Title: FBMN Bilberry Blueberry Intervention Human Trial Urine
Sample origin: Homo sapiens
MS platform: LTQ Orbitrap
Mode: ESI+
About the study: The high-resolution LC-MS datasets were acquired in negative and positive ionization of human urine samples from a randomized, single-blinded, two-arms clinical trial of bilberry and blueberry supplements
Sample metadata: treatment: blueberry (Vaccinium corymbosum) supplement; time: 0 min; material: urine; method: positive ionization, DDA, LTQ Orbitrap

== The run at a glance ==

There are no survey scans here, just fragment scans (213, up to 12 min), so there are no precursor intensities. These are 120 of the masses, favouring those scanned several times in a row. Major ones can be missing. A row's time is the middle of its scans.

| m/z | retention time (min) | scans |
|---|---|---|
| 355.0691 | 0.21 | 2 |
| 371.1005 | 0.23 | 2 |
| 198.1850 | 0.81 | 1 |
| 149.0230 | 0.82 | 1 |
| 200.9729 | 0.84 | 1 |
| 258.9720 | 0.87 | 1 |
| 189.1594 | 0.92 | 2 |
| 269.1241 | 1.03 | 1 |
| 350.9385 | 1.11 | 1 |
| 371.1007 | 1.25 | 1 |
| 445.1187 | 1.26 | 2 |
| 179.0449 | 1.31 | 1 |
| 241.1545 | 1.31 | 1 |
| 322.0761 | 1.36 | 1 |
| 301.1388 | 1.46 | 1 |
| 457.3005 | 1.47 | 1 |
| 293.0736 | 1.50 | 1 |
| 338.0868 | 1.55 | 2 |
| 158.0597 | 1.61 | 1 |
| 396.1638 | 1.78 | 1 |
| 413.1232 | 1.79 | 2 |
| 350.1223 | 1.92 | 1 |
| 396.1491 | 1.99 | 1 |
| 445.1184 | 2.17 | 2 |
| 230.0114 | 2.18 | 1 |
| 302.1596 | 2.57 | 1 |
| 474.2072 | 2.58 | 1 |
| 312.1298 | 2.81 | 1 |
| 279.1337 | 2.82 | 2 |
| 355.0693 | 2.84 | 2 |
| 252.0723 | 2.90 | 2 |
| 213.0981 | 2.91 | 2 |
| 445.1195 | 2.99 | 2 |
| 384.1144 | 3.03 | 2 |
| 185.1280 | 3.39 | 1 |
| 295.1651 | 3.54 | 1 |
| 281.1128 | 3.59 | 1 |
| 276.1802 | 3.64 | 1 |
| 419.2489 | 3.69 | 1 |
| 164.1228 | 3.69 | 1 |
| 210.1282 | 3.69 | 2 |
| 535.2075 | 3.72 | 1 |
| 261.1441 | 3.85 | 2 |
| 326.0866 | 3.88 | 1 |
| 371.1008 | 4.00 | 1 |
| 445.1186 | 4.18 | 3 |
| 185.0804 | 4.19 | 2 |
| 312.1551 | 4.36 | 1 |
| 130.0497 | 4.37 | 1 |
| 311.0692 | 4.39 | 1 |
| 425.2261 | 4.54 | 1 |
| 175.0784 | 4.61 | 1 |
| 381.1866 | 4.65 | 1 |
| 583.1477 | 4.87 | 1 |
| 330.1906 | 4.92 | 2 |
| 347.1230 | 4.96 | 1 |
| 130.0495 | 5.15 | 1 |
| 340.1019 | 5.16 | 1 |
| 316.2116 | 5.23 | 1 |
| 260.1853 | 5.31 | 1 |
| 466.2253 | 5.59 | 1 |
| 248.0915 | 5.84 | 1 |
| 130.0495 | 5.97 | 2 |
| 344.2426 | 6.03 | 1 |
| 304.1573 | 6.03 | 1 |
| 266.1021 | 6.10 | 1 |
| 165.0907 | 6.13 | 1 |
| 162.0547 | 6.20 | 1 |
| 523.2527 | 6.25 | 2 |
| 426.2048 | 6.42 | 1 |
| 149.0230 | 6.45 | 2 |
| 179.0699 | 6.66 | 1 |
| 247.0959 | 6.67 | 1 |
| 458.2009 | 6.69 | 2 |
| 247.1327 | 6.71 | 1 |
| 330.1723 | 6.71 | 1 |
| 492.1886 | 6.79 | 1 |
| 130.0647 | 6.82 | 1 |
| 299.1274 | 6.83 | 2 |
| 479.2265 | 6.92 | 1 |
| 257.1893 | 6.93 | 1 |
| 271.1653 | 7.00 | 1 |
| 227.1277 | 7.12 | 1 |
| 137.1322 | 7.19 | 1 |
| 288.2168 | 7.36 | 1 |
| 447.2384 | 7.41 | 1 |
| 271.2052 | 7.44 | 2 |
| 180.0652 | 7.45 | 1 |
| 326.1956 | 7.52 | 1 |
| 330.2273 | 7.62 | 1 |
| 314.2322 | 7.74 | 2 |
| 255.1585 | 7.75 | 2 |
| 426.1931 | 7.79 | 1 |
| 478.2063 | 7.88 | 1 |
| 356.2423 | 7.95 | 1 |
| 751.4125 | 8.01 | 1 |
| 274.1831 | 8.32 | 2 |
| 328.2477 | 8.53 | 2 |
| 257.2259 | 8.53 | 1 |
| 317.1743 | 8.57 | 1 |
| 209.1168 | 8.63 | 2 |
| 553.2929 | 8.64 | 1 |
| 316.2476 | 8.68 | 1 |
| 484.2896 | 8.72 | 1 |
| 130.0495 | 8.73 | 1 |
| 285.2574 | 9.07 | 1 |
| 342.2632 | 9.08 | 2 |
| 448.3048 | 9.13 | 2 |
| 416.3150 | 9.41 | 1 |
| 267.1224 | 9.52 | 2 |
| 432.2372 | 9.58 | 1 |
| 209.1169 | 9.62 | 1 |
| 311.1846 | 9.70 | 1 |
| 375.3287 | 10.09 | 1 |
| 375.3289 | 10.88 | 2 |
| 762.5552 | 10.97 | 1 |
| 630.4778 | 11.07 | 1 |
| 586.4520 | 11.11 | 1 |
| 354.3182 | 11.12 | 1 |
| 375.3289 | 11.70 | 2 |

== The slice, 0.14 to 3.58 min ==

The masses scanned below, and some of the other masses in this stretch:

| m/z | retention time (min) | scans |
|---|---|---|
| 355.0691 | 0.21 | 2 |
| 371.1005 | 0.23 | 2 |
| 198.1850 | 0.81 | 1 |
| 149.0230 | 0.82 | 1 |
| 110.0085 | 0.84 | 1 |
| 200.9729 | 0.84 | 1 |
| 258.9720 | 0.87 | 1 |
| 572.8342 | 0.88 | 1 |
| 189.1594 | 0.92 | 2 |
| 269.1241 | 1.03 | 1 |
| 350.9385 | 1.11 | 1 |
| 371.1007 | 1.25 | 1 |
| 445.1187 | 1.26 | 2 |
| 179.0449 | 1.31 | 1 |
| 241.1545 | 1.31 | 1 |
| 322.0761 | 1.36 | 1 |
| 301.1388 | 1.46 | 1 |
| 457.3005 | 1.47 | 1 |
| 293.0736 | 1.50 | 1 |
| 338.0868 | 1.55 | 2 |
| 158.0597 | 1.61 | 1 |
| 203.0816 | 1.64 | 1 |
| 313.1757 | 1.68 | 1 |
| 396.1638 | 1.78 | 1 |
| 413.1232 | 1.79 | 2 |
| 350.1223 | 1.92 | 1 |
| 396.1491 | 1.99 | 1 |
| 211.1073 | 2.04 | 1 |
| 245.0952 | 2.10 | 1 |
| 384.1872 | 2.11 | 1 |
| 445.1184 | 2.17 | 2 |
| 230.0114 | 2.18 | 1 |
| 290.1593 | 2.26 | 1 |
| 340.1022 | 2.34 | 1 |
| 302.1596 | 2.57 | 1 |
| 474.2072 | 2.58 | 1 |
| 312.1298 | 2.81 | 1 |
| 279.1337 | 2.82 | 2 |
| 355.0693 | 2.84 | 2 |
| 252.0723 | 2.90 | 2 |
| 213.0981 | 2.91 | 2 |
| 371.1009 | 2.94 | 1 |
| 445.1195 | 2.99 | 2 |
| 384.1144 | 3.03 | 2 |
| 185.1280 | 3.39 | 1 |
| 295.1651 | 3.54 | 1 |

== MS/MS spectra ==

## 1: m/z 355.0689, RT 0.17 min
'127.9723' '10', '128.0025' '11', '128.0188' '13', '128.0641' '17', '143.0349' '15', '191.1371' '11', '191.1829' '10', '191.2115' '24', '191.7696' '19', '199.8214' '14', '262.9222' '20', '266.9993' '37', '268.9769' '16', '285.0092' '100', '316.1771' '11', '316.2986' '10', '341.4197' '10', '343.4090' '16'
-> Likely siloxane background ion. A better scan would help confirm this. Confidence 0.93.

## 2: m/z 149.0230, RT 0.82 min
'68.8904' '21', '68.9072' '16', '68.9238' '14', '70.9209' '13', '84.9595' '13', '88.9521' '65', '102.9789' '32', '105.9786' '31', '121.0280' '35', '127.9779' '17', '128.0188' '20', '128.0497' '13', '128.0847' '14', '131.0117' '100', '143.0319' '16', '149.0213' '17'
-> The ion is C8H5O3+. Some main peaks are unassigned, so the spectrum may be mixed.

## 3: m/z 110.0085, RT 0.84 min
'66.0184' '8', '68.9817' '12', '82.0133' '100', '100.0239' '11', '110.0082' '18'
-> Reads as magnesium adduct ion (MgC3H4NO2+). Confidence 0.71.

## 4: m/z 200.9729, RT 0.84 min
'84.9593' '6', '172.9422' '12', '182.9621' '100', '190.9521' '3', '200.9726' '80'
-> Likely inorganic or metal-containing ion. Confidence 0.80.

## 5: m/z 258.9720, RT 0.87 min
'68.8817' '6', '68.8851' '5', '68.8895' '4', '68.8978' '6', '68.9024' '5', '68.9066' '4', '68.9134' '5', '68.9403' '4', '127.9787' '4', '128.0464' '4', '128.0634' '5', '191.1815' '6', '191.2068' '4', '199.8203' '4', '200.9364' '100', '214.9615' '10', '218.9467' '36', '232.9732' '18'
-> Likely inorganic or metal-containing ion. Confidence 0.65.

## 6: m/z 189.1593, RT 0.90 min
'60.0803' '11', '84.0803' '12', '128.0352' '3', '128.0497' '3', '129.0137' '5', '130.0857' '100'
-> The ion is C9H21N2O2+. Confidence 0.98. Likely class: Carboxylic acids and derivatives. A better scan would help confirm this.
Annotated peaks: 60.0803 = C3H10N+ (loss of C6H11NO2); 84.0803 = C5H10N+ (loss of C4H11NO2); 130.0857 = C6H12NO2+ (loss of C3H9N)
Chance of each structure for C9H20N2O2 [M]+: Nepsilon,nepsilon,nepsilon-trimethyllysine, C[N+](C)(C)CCCCC(N)C(=O)[O-] 39%; not listed 61%

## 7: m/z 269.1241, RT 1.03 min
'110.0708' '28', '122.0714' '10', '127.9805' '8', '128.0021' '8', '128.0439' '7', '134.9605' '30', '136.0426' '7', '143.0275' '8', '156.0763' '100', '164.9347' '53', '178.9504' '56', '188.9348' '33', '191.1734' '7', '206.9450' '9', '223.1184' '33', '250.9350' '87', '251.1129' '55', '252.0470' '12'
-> Likely formula C11H16N4O4 ([M+H]+, ion C11H17N4O4+). Some main peaks are unassigned, so the spectrum may be mixed.

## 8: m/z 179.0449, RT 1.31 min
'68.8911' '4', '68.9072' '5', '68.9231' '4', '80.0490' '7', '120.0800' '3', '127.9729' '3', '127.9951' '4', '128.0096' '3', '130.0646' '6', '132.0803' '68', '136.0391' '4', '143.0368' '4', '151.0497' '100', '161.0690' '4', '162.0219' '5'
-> Likely formula C8H6N2O3 ([M+H]+, ion C8H7N2O3+). Confidence 0.85.
Annotated peaks: 80.0490 = C5H6N+ (loss of C3HNO3); 151.0497 = C7H7N2O2+ (loss of CO)

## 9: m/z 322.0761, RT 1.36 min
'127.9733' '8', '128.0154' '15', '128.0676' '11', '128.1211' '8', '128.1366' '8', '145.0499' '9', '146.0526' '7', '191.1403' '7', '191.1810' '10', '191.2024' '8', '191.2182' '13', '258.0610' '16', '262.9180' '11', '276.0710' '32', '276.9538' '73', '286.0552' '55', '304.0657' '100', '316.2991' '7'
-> Ion formula probably C11H16NO10+. A better scan would help confirm this. Confidence 0.78.
Annotated peaks: 145.0499 = C6H9O4+ (loss of C5H7NO6); 258.0610 = C10H12NO7+ (loss of CH2O2 + H2O); 276.0710 = C10H14NO8+ (loss of CH2O2); 286.0552 = C11H12NO8+ (loss of 2 H2O); 304.0657 = C11H14NO9+ (loss of H2O)

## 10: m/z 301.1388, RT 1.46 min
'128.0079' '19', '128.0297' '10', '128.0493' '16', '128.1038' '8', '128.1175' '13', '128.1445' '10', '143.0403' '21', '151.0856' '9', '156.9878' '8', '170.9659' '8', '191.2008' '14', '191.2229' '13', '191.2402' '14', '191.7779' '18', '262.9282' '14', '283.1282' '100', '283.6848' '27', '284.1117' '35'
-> Likely formula C13H20N2O6 ([M+H]+, ion C13H21N2O6+). Some main peaks are unassigned, so the spectrum may be mixed.

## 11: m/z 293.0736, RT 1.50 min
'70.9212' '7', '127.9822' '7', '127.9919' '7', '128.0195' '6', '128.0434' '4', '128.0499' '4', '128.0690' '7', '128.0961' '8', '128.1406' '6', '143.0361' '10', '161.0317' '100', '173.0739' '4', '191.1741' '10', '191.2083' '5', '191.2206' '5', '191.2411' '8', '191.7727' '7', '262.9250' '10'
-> Ion formula probably C11H14N2NaO6+. This ion alone may not settle the call. Confidence 0.62.
Annotated peaks: 128.0195 = CH6NO6+ (loss of C10H8NNa); 128.0499 = C9H6N+; 161.0317 = C6H6N2NaO2+ (loss of C5H8O4)

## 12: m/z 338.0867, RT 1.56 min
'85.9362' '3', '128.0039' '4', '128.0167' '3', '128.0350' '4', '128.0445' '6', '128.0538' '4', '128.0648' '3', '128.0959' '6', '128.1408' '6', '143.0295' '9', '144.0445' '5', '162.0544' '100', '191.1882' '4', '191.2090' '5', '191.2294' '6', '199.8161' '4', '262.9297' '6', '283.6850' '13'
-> Ion formula probably C15H16NO8+. Confidence 0.84. Likely class: Organooxygen compounds.
Annotated peaks: 144.0445 = C9H6NO+ (loss of C6H10O7); 162.0544 = C9H8NO2+ (loss of C6H8O6)
Chance of each structure for C15H15NO8 [M+H]+: O=C(OC1C(C(=O)O)OC(O)C(O)C1O)c1c[nH]c2ccccc12 9%; O=C(O)C1OC(Oc2ccc3cccnc3c2O)C(O)C(O)C1O 5%; not listed 86%

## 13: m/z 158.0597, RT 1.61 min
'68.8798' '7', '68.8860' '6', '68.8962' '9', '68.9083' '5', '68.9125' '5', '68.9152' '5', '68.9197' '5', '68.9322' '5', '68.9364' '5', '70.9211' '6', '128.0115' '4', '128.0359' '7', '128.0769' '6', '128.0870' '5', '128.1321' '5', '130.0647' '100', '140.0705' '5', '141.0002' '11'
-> Ion formula probably C10H8NO+. Confidence 0.63.
Annotated peaks: 130.0647 = C9H8N+ (loss of CO)

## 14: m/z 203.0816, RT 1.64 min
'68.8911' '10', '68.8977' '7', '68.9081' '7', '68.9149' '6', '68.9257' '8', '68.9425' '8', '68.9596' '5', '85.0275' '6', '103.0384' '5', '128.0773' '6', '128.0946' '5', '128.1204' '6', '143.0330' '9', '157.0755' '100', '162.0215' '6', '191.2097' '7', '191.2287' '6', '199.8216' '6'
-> Likely formula C11H10N2O2 ([M+H]+, ion C11H11N2O2+). Confidence 0.88.
Annotated peaks: 85.0275 = C4H5O2+ (loss of C7H6N2); 157.0755 = C10H9N2+ (loss of CH2O2)

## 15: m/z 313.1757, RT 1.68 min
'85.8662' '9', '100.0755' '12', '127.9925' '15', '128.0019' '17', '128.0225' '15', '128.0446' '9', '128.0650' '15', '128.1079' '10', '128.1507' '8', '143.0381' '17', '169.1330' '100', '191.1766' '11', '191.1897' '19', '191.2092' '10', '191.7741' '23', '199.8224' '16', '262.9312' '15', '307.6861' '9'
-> No confident match or formula.

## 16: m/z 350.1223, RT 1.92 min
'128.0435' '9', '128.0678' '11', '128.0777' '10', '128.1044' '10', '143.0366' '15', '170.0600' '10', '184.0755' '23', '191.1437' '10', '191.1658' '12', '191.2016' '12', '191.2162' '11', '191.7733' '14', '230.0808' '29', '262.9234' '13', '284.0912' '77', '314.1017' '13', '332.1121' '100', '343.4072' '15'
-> Ion formula probably C17H20NO7+. Confidence 0.79.
Annotated peaks: 170.0600 = C11H8NO+ (loss of C6H12O6); 184.0755 = C12H10NO+ (loss of C5H10O6); 230.0808 = C13H12NO3+ (loss of C4H8O4); 284.0912 = C16H14NO4+; 314.1017 = C17H16NO5+ (loss of 2 H2O); 332.1121 = C17H18NO6+ (loss of H2O)

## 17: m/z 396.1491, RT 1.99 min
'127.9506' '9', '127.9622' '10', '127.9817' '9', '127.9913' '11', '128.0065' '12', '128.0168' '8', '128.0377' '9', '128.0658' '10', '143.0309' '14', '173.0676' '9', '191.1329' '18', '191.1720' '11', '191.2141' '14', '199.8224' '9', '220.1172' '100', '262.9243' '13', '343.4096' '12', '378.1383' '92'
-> Ion formula probably C15H26NO11+. A better scan would help confirm this. Confidence 0.87.
Annotated peaks: 220.1172 = C9H18NO5+ (loss of C6H8O6); 378.1383 = C15H24NO10+ (loss of H2O)

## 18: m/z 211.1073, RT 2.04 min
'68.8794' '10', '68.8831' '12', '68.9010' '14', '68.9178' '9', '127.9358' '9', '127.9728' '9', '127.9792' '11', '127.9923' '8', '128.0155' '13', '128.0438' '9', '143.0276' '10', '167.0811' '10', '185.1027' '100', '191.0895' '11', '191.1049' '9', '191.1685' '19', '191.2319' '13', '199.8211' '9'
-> The ion is C10H15N2O3+. A better scan would help confirm this. Some main peaks are unassigned, so the spectrum may be mixed.

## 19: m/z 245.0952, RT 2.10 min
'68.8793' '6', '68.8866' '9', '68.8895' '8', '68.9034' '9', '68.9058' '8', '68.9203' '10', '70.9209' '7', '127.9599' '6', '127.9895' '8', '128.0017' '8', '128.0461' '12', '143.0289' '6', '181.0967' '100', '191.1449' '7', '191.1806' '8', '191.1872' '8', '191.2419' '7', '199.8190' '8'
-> Ion formula probably C10H17N2O3S+. Confidence 0.64.
Annotated peaks: 181.0967 = C9H13N2O2+ (loss of CH4OS)
Chance of each structure for C10H16N2O3S [M+H]+: Cyclo(L-Pro-OMet), C[S+]([O-])CCC1NC(=O)C2CCCN2C1=O 18%; not listed 82%

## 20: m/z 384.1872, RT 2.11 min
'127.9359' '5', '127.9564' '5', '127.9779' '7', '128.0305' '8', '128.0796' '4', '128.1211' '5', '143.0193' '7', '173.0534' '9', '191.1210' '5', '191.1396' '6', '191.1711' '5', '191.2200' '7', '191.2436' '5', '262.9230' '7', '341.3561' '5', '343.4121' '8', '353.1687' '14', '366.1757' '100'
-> Losses from the precursor: H2O to 366.1757.

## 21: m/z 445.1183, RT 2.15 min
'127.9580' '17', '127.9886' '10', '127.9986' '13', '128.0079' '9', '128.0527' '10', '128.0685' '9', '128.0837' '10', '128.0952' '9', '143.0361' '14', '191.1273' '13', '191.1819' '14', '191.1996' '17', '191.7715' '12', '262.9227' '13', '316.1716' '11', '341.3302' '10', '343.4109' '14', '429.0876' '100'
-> Likely siloxane background ion. A better scan would help confirm this. Confidence 0.93.

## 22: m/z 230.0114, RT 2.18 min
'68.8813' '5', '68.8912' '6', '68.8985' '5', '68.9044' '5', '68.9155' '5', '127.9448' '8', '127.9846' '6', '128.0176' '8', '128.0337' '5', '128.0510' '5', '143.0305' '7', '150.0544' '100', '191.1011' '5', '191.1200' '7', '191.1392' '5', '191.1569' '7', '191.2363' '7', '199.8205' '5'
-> Likely formula C8H7NO5S ([M+H]+, ion C8H8NO5S+). Confidence 0.80.
Annotated peaks: 128.0337 = C5H6NO3+ (loss of C3H2O2S); 150.0544 = C8H8NO2+ (loss of SO3)

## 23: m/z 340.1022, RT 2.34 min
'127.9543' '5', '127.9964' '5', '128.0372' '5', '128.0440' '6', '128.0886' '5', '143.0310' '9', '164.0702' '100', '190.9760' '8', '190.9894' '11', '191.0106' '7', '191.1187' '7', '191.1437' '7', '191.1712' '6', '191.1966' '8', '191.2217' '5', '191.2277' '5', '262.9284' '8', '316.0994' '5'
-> Ion formula probably C15H18NO8+. Confidence 0.60.
Annotated peaks: 164.0702 = C9H10NO2+ (loss of C6H8O6)

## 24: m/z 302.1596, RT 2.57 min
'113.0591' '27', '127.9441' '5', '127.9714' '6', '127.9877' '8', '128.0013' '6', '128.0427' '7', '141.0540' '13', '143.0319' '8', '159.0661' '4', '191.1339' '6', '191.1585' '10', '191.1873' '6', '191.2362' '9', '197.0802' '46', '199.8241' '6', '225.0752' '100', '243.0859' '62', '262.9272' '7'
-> The ion is C14H24NO6+. A better scan would help confirm this. Confidence 0.92.
Annotated peaks: 113.0591 = C6H9O2+ (loss of C8H15NO4); 141.0540 = C7H9O3+ (loss of C7H15NO3); 197.0802 = C10H13O4+ (loss of C4H11NO2); 225.0752 = C11H13O5+; 243.0859 = C11H15O6+ (loss of C3H9N)

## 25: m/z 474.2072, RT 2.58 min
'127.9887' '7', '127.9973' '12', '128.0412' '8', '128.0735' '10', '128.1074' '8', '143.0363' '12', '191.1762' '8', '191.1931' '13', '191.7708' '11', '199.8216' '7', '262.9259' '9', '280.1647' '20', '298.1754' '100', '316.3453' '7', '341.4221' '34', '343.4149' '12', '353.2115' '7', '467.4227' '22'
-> Likely formula C23H33NO8 ([M+Na]+, ion C23H33NNaO8+). A better scan would help confirm this. Confidence 0.73.
Annotated peaks: 127.9973 = C4H2NO4+; 128.1074 = C7H14NO+

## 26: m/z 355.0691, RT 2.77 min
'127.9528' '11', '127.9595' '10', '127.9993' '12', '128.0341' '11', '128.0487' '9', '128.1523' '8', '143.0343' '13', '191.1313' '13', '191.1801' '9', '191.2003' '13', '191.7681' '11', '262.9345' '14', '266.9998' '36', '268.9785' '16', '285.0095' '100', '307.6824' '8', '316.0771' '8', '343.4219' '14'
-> Likely siloxane background ion. A better scan would help confirm this. Confidence 0.93.

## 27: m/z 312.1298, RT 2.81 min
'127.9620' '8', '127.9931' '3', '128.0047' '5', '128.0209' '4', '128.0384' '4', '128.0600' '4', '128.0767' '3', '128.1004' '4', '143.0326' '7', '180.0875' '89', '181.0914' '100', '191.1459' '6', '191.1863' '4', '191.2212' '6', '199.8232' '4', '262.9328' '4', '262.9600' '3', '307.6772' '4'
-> Ion formula probably C12H18N5O5+.

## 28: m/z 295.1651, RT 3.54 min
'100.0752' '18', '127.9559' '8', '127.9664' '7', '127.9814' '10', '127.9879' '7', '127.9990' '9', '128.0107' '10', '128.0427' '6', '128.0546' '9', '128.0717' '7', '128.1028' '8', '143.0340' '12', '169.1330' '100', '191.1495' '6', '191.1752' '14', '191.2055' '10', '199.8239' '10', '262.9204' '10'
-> Likely formula C15H22N2O4 ([M+H]+, ion C15H23N2O4+). Confidence 0.83.
Annotated peaks: 100.0752 = C5H10NO+ (loss of C10H13NO3); 169.1330 = C9H17N2O+ (loss of C6H6O3)

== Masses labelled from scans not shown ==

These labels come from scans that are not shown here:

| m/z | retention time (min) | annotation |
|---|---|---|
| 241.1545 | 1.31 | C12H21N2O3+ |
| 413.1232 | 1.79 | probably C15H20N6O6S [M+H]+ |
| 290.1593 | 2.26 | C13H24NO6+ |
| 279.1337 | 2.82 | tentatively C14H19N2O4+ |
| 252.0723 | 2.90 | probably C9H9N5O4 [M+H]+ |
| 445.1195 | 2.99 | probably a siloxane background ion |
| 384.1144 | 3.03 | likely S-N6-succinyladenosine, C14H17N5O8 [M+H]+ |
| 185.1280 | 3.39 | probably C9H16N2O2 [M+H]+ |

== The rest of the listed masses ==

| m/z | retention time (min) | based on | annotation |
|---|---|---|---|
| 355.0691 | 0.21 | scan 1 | probably a siloxane background ion |
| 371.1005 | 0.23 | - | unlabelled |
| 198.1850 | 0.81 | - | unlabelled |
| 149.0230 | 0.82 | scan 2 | probably C8H5O3+ (the spectrum may be mixed) |
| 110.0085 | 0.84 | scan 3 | probably a magnesium adduct ion |
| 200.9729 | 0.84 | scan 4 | probably an inorganic or metal-containing ion |
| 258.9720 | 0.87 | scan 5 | probably an inorganic or metal-containing ion |
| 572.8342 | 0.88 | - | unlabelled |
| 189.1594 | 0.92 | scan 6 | probably C9H21N2O2+ |
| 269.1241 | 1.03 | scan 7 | probably C11H16N4O4 [M+H]+ (the spectrum may be mixed) |
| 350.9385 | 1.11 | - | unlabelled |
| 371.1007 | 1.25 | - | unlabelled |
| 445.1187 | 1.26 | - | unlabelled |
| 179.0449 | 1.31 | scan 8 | probably C8H6N2O3 [M+H]+ |
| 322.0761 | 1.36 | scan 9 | tentatively C11H16NO10+ |
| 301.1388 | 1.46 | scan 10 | probably C13H20N2O6 [M+H]+ (the spectrum may be mixed) |
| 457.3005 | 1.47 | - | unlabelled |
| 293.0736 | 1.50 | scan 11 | tentatively C11H14N2NaO6+ |
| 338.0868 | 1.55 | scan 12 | tentatively C15H16NO8+ |
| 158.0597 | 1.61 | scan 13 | tentatively C10H8NO+ |
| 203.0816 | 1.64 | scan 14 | probably C11H10N2O2 [M+H]+ |
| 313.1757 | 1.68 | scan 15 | unlabelled |
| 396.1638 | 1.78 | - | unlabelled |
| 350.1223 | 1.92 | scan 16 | tentatively C17H20NO7+ |
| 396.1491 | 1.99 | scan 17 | tentatively C15H26NO11+ |
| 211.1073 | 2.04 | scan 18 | probably C10H15N2O3+ (the spectrum may be mixed) |
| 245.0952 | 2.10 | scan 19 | tentatively C10H17N2O3S+ |
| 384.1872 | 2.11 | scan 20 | unlabelled |
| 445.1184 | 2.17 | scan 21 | probably a siloxane background ion |
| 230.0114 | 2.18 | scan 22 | probably C8H7NO5S [M+H]+ |
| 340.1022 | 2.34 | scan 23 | tentatively C15H18NO8+ |
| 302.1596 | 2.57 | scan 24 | probably C14H24NO6+ |
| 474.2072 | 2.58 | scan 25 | probably C23H33NO8 [M+Na]+ |
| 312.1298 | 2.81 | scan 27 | tentatively C12H18N5O5+ |
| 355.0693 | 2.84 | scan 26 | probably a siloxane background ion |
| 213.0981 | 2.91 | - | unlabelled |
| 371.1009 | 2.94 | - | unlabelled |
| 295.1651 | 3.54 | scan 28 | probably C15H22N2O4 [M+H]+ |